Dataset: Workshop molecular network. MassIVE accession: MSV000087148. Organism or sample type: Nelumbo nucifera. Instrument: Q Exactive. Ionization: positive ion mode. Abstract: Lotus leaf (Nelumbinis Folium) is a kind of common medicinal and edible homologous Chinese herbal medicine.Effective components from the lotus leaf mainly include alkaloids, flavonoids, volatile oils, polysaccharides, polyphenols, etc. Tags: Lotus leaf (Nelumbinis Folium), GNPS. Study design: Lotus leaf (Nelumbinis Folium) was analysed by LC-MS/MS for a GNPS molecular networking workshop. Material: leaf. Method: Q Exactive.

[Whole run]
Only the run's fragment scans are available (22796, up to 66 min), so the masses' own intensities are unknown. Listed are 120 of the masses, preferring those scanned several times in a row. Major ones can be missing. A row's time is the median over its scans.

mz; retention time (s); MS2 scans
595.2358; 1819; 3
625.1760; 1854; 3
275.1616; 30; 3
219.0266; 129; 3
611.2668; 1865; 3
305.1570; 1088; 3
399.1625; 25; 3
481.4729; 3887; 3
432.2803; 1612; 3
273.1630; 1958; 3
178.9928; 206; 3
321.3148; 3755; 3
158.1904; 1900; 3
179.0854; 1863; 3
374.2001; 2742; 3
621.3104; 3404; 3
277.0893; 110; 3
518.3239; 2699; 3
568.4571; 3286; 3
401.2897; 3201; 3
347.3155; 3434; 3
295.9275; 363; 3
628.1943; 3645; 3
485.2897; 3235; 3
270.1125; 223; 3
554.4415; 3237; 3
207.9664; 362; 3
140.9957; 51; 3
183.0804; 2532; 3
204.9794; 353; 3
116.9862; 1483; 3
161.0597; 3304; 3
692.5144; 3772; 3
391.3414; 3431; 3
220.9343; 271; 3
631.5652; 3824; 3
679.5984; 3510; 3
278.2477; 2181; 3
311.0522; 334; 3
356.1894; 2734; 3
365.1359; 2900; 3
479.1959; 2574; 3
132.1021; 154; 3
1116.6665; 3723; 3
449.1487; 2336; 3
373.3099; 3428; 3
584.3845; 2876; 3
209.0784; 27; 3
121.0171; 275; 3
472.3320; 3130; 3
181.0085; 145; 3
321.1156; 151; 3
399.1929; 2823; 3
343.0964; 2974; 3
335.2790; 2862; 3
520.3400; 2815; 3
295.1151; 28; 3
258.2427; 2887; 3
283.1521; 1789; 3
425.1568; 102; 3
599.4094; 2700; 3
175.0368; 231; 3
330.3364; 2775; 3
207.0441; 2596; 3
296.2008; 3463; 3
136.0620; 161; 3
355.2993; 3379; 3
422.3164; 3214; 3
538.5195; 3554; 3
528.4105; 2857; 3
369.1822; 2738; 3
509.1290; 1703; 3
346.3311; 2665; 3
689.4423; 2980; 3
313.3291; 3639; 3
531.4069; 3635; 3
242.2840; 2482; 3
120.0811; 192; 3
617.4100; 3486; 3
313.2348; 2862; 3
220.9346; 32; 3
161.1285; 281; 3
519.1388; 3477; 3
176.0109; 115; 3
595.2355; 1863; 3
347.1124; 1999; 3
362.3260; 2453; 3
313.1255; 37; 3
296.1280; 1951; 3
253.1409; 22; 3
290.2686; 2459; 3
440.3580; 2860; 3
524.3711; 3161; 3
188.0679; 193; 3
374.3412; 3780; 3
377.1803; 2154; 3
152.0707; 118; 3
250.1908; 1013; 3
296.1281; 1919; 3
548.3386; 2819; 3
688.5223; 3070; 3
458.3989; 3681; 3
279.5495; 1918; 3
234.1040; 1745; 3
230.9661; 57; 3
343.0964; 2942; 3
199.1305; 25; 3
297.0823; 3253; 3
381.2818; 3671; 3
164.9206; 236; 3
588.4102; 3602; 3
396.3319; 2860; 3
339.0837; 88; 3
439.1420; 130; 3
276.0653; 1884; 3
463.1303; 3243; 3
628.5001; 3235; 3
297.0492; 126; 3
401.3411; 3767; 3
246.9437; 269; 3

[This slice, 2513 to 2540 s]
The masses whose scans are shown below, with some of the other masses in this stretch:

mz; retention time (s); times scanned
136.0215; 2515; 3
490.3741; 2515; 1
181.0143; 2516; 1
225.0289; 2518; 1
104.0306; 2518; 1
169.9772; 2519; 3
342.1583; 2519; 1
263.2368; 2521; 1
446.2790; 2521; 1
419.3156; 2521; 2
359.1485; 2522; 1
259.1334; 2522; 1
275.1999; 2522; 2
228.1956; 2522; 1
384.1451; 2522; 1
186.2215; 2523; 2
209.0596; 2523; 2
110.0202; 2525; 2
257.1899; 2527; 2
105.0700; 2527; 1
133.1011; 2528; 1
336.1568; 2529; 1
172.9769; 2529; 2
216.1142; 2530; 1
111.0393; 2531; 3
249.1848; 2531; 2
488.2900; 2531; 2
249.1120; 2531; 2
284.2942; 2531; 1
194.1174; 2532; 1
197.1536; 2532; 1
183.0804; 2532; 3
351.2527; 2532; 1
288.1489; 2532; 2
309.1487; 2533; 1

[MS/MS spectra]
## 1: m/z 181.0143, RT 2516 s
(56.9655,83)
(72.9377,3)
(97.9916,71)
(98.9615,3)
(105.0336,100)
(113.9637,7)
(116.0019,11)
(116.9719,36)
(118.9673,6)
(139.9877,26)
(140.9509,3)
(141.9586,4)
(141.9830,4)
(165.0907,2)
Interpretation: Reads as inorganic or metal-containing ion. Confidence 0.80.

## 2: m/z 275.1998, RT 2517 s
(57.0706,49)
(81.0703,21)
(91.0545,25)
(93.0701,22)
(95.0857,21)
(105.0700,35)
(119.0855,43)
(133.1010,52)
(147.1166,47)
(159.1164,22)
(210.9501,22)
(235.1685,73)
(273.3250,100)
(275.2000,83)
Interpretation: Ion formula C18H27O2+; adduct and structure open. Confidence 1.00.
Peaks: 57.0706: C4H9+; 81.0703: C6H9+ loss of C12H18O2; 91.0545: C7H7+ loss of C11H20O2; 93.0701: C7H9+ loss of C11H18O2; 95.0857: C7H11+ loss of C11H16O2; 105.0700: C8H9+ loss of C10H18O2; 119.0855: C9H11+ loss of C9H16O2; 133.1010: C10H13+ loss of C8H14O2; 147.1166: C11H15+ loss of C7H12O2; 159.1164: C12H15+ loss of C6H12O2; 235.1685: C15H23O2+ loss of C3H4; 275.2000: C18H27O2+ (precursor)

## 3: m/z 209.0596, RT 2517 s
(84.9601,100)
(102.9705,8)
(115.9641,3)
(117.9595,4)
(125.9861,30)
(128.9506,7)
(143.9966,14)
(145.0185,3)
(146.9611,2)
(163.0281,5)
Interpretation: Likely calcium adduct ion: CaC8H13N2O2+. Confidence 0.62.

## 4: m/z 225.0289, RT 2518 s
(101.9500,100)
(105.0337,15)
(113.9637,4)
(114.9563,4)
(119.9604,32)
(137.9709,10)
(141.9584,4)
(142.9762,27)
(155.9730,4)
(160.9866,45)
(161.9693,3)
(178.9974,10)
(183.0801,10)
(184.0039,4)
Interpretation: Reads as inorganic or metal-containing ion. Confidence 0.80.

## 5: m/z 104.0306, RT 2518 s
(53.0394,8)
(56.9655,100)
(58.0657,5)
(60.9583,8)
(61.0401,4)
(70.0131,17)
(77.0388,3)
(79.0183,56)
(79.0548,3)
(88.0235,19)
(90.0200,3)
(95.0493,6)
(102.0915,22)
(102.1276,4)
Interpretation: Not annotated.

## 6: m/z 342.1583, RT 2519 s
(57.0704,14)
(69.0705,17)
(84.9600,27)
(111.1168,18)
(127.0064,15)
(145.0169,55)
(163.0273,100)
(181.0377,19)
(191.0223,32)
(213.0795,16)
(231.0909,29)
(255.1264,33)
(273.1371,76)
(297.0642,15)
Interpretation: Reads as metal adduct ion. Confidence 0.53.

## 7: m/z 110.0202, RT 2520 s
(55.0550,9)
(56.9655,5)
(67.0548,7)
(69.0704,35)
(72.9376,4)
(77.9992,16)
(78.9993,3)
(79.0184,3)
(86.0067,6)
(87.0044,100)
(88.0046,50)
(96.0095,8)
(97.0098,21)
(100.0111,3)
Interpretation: Reads as inorganic or metal-containing ion. This scan alone may not settle the call. Confidence 0.89.

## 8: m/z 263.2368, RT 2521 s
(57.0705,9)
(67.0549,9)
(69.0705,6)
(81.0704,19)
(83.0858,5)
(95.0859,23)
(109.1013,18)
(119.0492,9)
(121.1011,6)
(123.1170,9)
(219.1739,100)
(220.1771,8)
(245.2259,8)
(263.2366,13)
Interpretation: Ion formula C18H31O+; adduct and structure open. Confidence 1.00.
Peaks: 57.0705: C4H9+; 67.0549: C5H7+ loss of C13H24O; 69.0705: C5H9+ loss of C13H22O; 81.0704: C6H9+ loss of C12H22O; 83.0858: C6H11+ loss of C12H20O; 95.0859: C7H11+ loss of C11H20O; 109.1013: C8H13+ loss of C10H18O; 121.1011: C9H13+ loss of C9H18O; 123.1170: C9H15+ loss of C9H16O; 219.1739: C15H23O+ loss of C3H8; 245.2259: C18H29+ loss of H2O; 263.2366: C18H31O+ (precursor)

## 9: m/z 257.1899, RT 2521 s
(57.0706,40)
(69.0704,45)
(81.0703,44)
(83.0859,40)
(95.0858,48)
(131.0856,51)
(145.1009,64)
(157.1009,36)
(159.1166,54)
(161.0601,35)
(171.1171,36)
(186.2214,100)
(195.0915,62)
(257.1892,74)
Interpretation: Ion formula C18H25O+; adduct and structure open. This scan alone may not settle the call. Confidence 0.98.
Peaks: 57.0706: C4H9+; 69.0704: C5H9+ loss of C13H16O; 81.0703: C6H9+ loss of C12H16O; 83.0859: C6H11+ loss of C12H14O; 95.0858: C7H11+ loss of C11H14O; 131.0856: C10H11+ loss of C8H14O; 145.1009: C11H13+ loss of C7H12O; 157.1009: C12H13+ loss of C6H12O; 159.1166: C12H15+ loss of C6H10O; 171.1171: C13H15+ loss of C5H10O; 257.1892: C18H25O+ (precursor)

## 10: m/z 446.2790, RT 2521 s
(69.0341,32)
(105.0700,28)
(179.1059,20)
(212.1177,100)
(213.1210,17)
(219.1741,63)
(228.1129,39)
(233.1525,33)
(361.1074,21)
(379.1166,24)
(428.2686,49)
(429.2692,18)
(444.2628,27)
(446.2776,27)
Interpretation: Losses from the precursor: H2O to 428.2686. Small ions: 105.0700 C8H9+.

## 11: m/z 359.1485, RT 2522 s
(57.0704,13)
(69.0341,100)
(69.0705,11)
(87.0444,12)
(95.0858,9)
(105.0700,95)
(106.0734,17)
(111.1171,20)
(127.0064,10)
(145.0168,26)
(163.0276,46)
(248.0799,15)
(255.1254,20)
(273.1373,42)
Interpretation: Tentative composition C20H23O6+. Confidence 0.84.
Peaks: 57.0704: C4H9+; 69.0341: C4H5O+; 69.0705: C5H9+; 87.0444: C4H7O2+; 95.0858: C7H11+; 105.0700: C8H9+; 111.1171: C8H15+

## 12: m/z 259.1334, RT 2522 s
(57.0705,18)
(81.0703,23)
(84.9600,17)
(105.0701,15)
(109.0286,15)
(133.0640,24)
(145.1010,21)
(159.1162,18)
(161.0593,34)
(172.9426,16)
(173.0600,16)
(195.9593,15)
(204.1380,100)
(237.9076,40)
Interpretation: Small ions: 145.1010 C11H13+, 109.0286 C6H5O2+, 105.0701 C8H9+, 81.0703 C6H9+.

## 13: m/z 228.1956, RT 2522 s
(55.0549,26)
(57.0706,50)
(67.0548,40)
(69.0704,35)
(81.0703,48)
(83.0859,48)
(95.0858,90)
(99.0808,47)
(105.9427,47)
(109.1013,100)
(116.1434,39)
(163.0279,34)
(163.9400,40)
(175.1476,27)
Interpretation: C13H26NO2+; most likely C13H25NO2 as [M+H]+. No structure assigned. Confidence 0.70.
Peaks: 55.0549: C4H7+ loss of C9H19NO2; 57.0706: C4H9+ loss of C9H17NO2; 67.0548: C5H7+ loss of C8H19NO2; 69.0704: C5H9+ loss of C8H17NO2; 81.0703: C6H9+ loss of C7H17NO2; 83.0859: C6H11+ loss of C7H15NO2; 95.0858: C7H11+ loss of C6H15NO2; 99.0808: C6H11O+ loss of C7H15NO; 109.1013: C8H13+ loss of C5H13NO2; 116.1434: C7H18N+ loss of C6H8O2; 175.1476: C13H19+ loss of 2 H2O + NH3
Candidates for C13H25NO2 [M+H]+, with the chance of each: 1-(heptan-2-ylamino)cyclopentane-1-carboxylic acid, CCCCCC(C)NC1(C(=O)O)CCCC1 0.18; not listed 0.82

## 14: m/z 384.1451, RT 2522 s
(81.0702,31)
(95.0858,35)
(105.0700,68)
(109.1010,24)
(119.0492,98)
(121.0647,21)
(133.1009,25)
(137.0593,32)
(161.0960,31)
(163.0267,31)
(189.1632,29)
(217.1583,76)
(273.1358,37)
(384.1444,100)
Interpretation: Small ions: 133.1009 C10H13+, 121.0647 C8H9O+, 109.1010 C8H13+, 105.0700 C8H9+, 95.0858 C7H11+, 81.0702 C6H9+. Formula candidates: C21H22NO6+ 0.17.

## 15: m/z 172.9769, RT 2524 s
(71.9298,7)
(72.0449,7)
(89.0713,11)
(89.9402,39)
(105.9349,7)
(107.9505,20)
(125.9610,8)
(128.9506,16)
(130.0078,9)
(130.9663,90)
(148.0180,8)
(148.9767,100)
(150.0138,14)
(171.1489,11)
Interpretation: Reads as inorganic or metal-containing ion. Confidence 0.80.

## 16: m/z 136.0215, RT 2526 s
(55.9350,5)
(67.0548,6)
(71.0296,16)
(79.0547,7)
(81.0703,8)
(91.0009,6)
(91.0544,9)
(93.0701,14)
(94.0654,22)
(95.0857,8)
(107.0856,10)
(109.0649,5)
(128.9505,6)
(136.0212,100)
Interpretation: Tentative composition C7H6NS+. The call may need more than this one scan.

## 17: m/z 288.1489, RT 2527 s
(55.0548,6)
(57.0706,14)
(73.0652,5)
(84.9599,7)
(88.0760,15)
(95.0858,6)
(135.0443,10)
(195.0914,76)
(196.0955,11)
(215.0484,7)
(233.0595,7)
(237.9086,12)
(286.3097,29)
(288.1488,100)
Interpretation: [M+H]+ of C19H17N3; a weak lead is C.I. Basic Red 9, N=C1C=CC(=C(c2ccc(N)cc2)c2ccc(N)cc2)C=C1 or something close to it. Confidence 0.68.
Peaks: 55.0548: C4H7+; 57.0706: C4H9+; 95.0858: C7H11+ loss of C12H7N3; 195.0914: C13H11N2+ loss of C6H7N; 288.1488: C19H18N3+ (precursor)
Candidates for C19H17N3 [M+H]+, with the chance of each: C.I. Basic Red 9, N=C1C=CC(=C(c2ccc(N)cc2)c2ccc(N)cc2)C=C1 0.18; N=C1C=CC(=C(c2cccc(N)c2)c2cccc(N)c2)C=C1 0.09; not listed 0.73

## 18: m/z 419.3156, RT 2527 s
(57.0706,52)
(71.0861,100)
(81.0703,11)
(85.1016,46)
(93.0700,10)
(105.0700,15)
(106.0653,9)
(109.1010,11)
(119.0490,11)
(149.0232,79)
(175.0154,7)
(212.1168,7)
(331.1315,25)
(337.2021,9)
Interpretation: [M+H]+ of C26H42O4; a weak lead is Diisononyl phthalate, CC(C)CCCCCCOC(=O)c1ccccc1C(=O)OCCCCCCC(C)C or something close to it. Confidence 0.59.
Peaks: 57.0706: C4H9+; 71.0861: C5H11+; 81.0703: C6H9+; 85.1016: C6H13+; 93.0700: C7H9+; 105.0700: C8H9+; 109.1010: C8H13+; 119.0490: C8H7O+; 149.0232: C8H5O3+

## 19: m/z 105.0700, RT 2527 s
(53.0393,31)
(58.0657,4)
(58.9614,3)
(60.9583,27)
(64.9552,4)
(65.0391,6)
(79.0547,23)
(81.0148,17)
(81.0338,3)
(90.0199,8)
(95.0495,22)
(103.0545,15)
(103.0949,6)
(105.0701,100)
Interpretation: Ion formula C8H9+; adduct and structure open.

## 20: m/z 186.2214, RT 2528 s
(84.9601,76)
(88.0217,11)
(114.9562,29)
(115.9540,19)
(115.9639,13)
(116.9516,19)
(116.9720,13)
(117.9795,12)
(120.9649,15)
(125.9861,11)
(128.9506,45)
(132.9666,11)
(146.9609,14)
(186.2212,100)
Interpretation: Reads as inorganic or metal-containing ion. Confidence 0.80.

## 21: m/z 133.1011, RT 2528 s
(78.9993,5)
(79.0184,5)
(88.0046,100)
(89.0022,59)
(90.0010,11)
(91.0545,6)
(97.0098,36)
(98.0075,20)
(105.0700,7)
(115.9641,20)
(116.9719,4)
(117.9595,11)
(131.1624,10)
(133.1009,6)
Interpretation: Tentative composition C10H13+. The call may need more than this one scan. Much of the strong signal is not assigned to this ion.

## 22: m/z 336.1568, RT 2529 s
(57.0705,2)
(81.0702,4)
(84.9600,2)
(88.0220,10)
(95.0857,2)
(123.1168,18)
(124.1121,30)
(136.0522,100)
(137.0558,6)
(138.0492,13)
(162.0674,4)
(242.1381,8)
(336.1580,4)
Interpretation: Tentative composition C15H27ClNO5+. Confidence 0.50.
Peaks: 81.0702: C6H9+; 123.1168: C9H15+; 124.1121: C8H14N+; 136.0522: C5H11ClNO+; 162.0674: C7H13ClNO+ loss of C8H14O4; 242.1381: C12H20NO4+ loss of C3H7ClO; 336.1580: C15H27ClNO5+ (precursor)
Candidates for C15H26ClNO5 [M+H]+, with the chance of each: CC1(C)CC(OC(=O)CCC(=O)O)CC(C)(C)N1OCCCl (in silico) 0.15; not listed 0.85

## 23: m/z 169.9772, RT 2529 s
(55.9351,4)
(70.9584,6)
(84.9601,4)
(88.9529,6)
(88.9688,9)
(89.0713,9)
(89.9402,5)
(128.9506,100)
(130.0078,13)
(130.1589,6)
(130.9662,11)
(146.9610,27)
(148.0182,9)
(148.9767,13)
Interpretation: Reads as inorganic or metal-containing ion. Confidence 0.80.

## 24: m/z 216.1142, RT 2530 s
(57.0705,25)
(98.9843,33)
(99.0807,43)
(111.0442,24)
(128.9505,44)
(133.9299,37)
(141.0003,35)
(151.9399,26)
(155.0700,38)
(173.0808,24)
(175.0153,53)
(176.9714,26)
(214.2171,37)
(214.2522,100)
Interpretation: Small ions: 99.0807 C6H11O+.

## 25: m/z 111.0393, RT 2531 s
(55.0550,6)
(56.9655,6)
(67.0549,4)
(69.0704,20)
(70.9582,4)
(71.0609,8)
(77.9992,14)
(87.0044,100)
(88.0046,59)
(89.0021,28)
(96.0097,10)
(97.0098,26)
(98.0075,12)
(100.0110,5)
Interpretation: Not annotated.

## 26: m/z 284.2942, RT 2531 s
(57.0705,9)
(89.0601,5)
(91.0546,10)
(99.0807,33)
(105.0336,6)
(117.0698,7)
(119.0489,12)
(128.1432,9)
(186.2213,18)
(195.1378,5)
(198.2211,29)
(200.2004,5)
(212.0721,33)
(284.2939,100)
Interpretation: C18H38NO+; most likely C18H37NO as [M+H]+. No structure assigned. Confidence 0.87.
Peaks: 57.0705: C4H9+; 99.0807: C6H11O+ loss of C12H27N; 128.1432: C8H18N+ loss of C10H20O; 186.2213: C12H28N+ loss of C6H10O; 198.2211: C13H28N+ loss of C5H10O; 200.2004: C12H26NO+ loss of C6H12; 284.2939: C18H38NO+ (precursor)

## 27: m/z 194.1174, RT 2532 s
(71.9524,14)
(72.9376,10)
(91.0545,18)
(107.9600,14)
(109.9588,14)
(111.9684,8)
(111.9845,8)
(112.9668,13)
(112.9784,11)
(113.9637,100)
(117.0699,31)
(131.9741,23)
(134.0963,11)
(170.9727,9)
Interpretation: C11H16NO2+; most likely C11H15NO2 as [M+H]+. No structure assigned. Much of the strong signal is not assigned to this ion.

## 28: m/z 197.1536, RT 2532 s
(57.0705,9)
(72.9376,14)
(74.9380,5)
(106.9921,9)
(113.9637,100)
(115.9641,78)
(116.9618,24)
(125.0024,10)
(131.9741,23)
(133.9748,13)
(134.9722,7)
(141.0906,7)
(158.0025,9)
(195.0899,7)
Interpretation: Tentative composition C12H21O2+. Much of the strong signal is not assigned to this ion.

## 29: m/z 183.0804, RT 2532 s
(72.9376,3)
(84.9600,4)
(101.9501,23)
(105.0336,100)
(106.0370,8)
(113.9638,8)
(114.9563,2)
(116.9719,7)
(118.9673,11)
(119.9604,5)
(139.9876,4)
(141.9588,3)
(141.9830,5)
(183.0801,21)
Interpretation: C13H11O+; most likely C13H10O as [M+H]+. No structure assigned. Confidence 0.99.
Peaks: 105.0336: C7H5O+ loss of C6H6; 183.0801: C13H11O+ (precursor)
Candidates for C13H10O [M+H]+, with the chance of each: Benzophenone, O=C(c1ccccc1)c1ccccc1 0.35; not listed 0.65

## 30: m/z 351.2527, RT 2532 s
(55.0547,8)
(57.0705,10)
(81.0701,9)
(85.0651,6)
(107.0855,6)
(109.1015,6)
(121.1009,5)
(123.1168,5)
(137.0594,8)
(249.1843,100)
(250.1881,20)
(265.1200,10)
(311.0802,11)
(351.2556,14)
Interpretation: C21H35O4+; most likely C21H34O4 as [M+H]+. No structure assigned. Confidence 0.92.
Peaks: 55.0547: C4H7+; 57.0705: C4H9+; 81.0701: C6H9+; 85.0651: C5H9O+; 107.0855: C8H11+; 109.1015: C8H13+; 121.1009: C9H13+; 123.1168: C9H15+; 137.0594: C8H9O2+; 249.1843: C16H25O2+ loss of C5H10O2; 351.2556: C21H35O4+ (precursor)

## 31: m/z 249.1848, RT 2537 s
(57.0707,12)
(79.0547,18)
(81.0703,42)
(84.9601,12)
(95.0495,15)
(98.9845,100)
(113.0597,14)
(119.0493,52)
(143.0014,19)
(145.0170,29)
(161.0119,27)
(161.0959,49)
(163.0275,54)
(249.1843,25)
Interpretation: C16H25O2+; most likely C16H24O2 as [M+H]+. No structure assigned. Much of the strong signal is not assigned to this ion.

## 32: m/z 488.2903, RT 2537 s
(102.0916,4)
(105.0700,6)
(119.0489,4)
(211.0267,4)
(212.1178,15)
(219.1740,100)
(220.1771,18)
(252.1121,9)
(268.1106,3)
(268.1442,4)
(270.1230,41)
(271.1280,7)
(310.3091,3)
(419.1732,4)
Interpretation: Small ions: 105.0700 C8H9+.

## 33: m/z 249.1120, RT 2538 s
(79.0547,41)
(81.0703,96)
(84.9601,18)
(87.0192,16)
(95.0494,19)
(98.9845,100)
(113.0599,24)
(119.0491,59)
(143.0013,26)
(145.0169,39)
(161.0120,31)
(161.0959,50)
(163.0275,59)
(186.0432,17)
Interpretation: C14H17O4+; most likely C14H16O4 as [M+H]+. No structure assigned.

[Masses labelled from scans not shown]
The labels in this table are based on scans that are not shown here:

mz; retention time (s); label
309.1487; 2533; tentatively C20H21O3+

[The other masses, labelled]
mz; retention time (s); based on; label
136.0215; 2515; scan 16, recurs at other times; tentatively C7H6NS+ (perhaps background, or a peak's tail)
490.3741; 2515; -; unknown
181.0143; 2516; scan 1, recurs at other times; probably an inorganic or metal-containing ion (perhaps background, or a peak's tail)
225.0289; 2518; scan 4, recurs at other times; probably an inorganic or metal-containing ion (perhaps background, or a peak's tail)
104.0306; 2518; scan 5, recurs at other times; unknown (perhaps background, or a peak's tail)
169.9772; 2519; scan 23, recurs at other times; probably an inorganic or metal-containing ion (perhaps background, or a peak's tail)
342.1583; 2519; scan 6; probably a metal adduct ion
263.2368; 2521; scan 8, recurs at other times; C18H31O+ (perhaps background, or a peak's tail)
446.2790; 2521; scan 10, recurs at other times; unknown (perhaps background, or a peak's tail)
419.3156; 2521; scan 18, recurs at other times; tentatively Diisononyl phthalate or an isomer, C26H42O4 [M+H]+, usually a lab contaminant (perhaps background, or a peak's tail)
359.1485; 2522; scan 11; tentatively C20H23O6+
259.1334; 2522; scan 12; unknown
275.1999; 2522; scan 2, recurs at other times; C18H27O2+ (perhaps background, or a peak's tail)
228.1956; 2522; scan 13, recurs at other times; probably C13H25NO2 [M+H]+ (perhaps background, or a peak's tail)
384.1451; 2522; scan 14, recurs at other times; unknown (perhaps background, or a peak's tail)
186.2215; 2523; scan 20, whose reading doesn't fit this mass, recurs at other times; unknown (perhaps background, or a peak's tail)
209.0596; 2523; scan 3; probably a calcium adduct ion
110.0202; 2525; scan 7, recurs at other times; probably an inorganic or metal-containing ion (perhaps background, or a peak's tail)
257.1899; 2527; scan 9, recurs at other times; probably C18H25O+ (perhaps background, or a peak's tail)
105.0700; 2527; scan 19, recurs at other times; probably C8H9+ (perhaps background, or a peak's tail)
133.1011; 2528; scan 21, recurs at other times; tentatively C10H13+ (the spectrum may be mixed) (perhaps background, or a peak's tail)
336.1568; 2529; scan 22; tentatively C15H27ClNO5+
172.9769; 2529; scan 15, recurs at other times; probably an inorganic or metal-containing ion (perhaps background, or a peak's tail)
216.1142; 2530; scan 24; unknown
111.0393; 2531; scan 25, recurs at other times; unknown (perhaps background, or a peak's tail)
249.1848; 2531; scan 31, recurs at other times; probably C16H24O2 [M+H]+ (the spectrum may be mixed) (perhaps background, or a peak's tail)
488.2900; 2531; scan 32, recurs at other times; unknown (perhaps background, or a peak's tail)
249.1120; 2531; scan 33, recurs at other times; probably C14H16O4 [M+H]+ (perhaps background, or a peak's tail)
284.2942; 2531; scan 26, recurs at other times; probably C18H37NO [M+H]+ (perhaps background, or a peak's tail)
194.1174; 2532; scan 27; probably C11H15NO2 [M+H]+ (the spectrum may be mixed)
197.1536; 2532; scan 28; tentatively C12H21O2+ (the spectrum may be mixed)
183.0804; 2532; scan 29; probably C13H10O [M+H]+
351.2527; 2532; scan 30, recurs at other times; probably C21H34O4 [M+H]+ (perhaps background, or a peak's tail)
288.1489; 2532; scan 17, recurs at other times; tentatively C.I. Basic Red 9 or an isomer, C19H17N3 [M+H]+, usually a lab contaminant (perhaps background, or a peak's tail)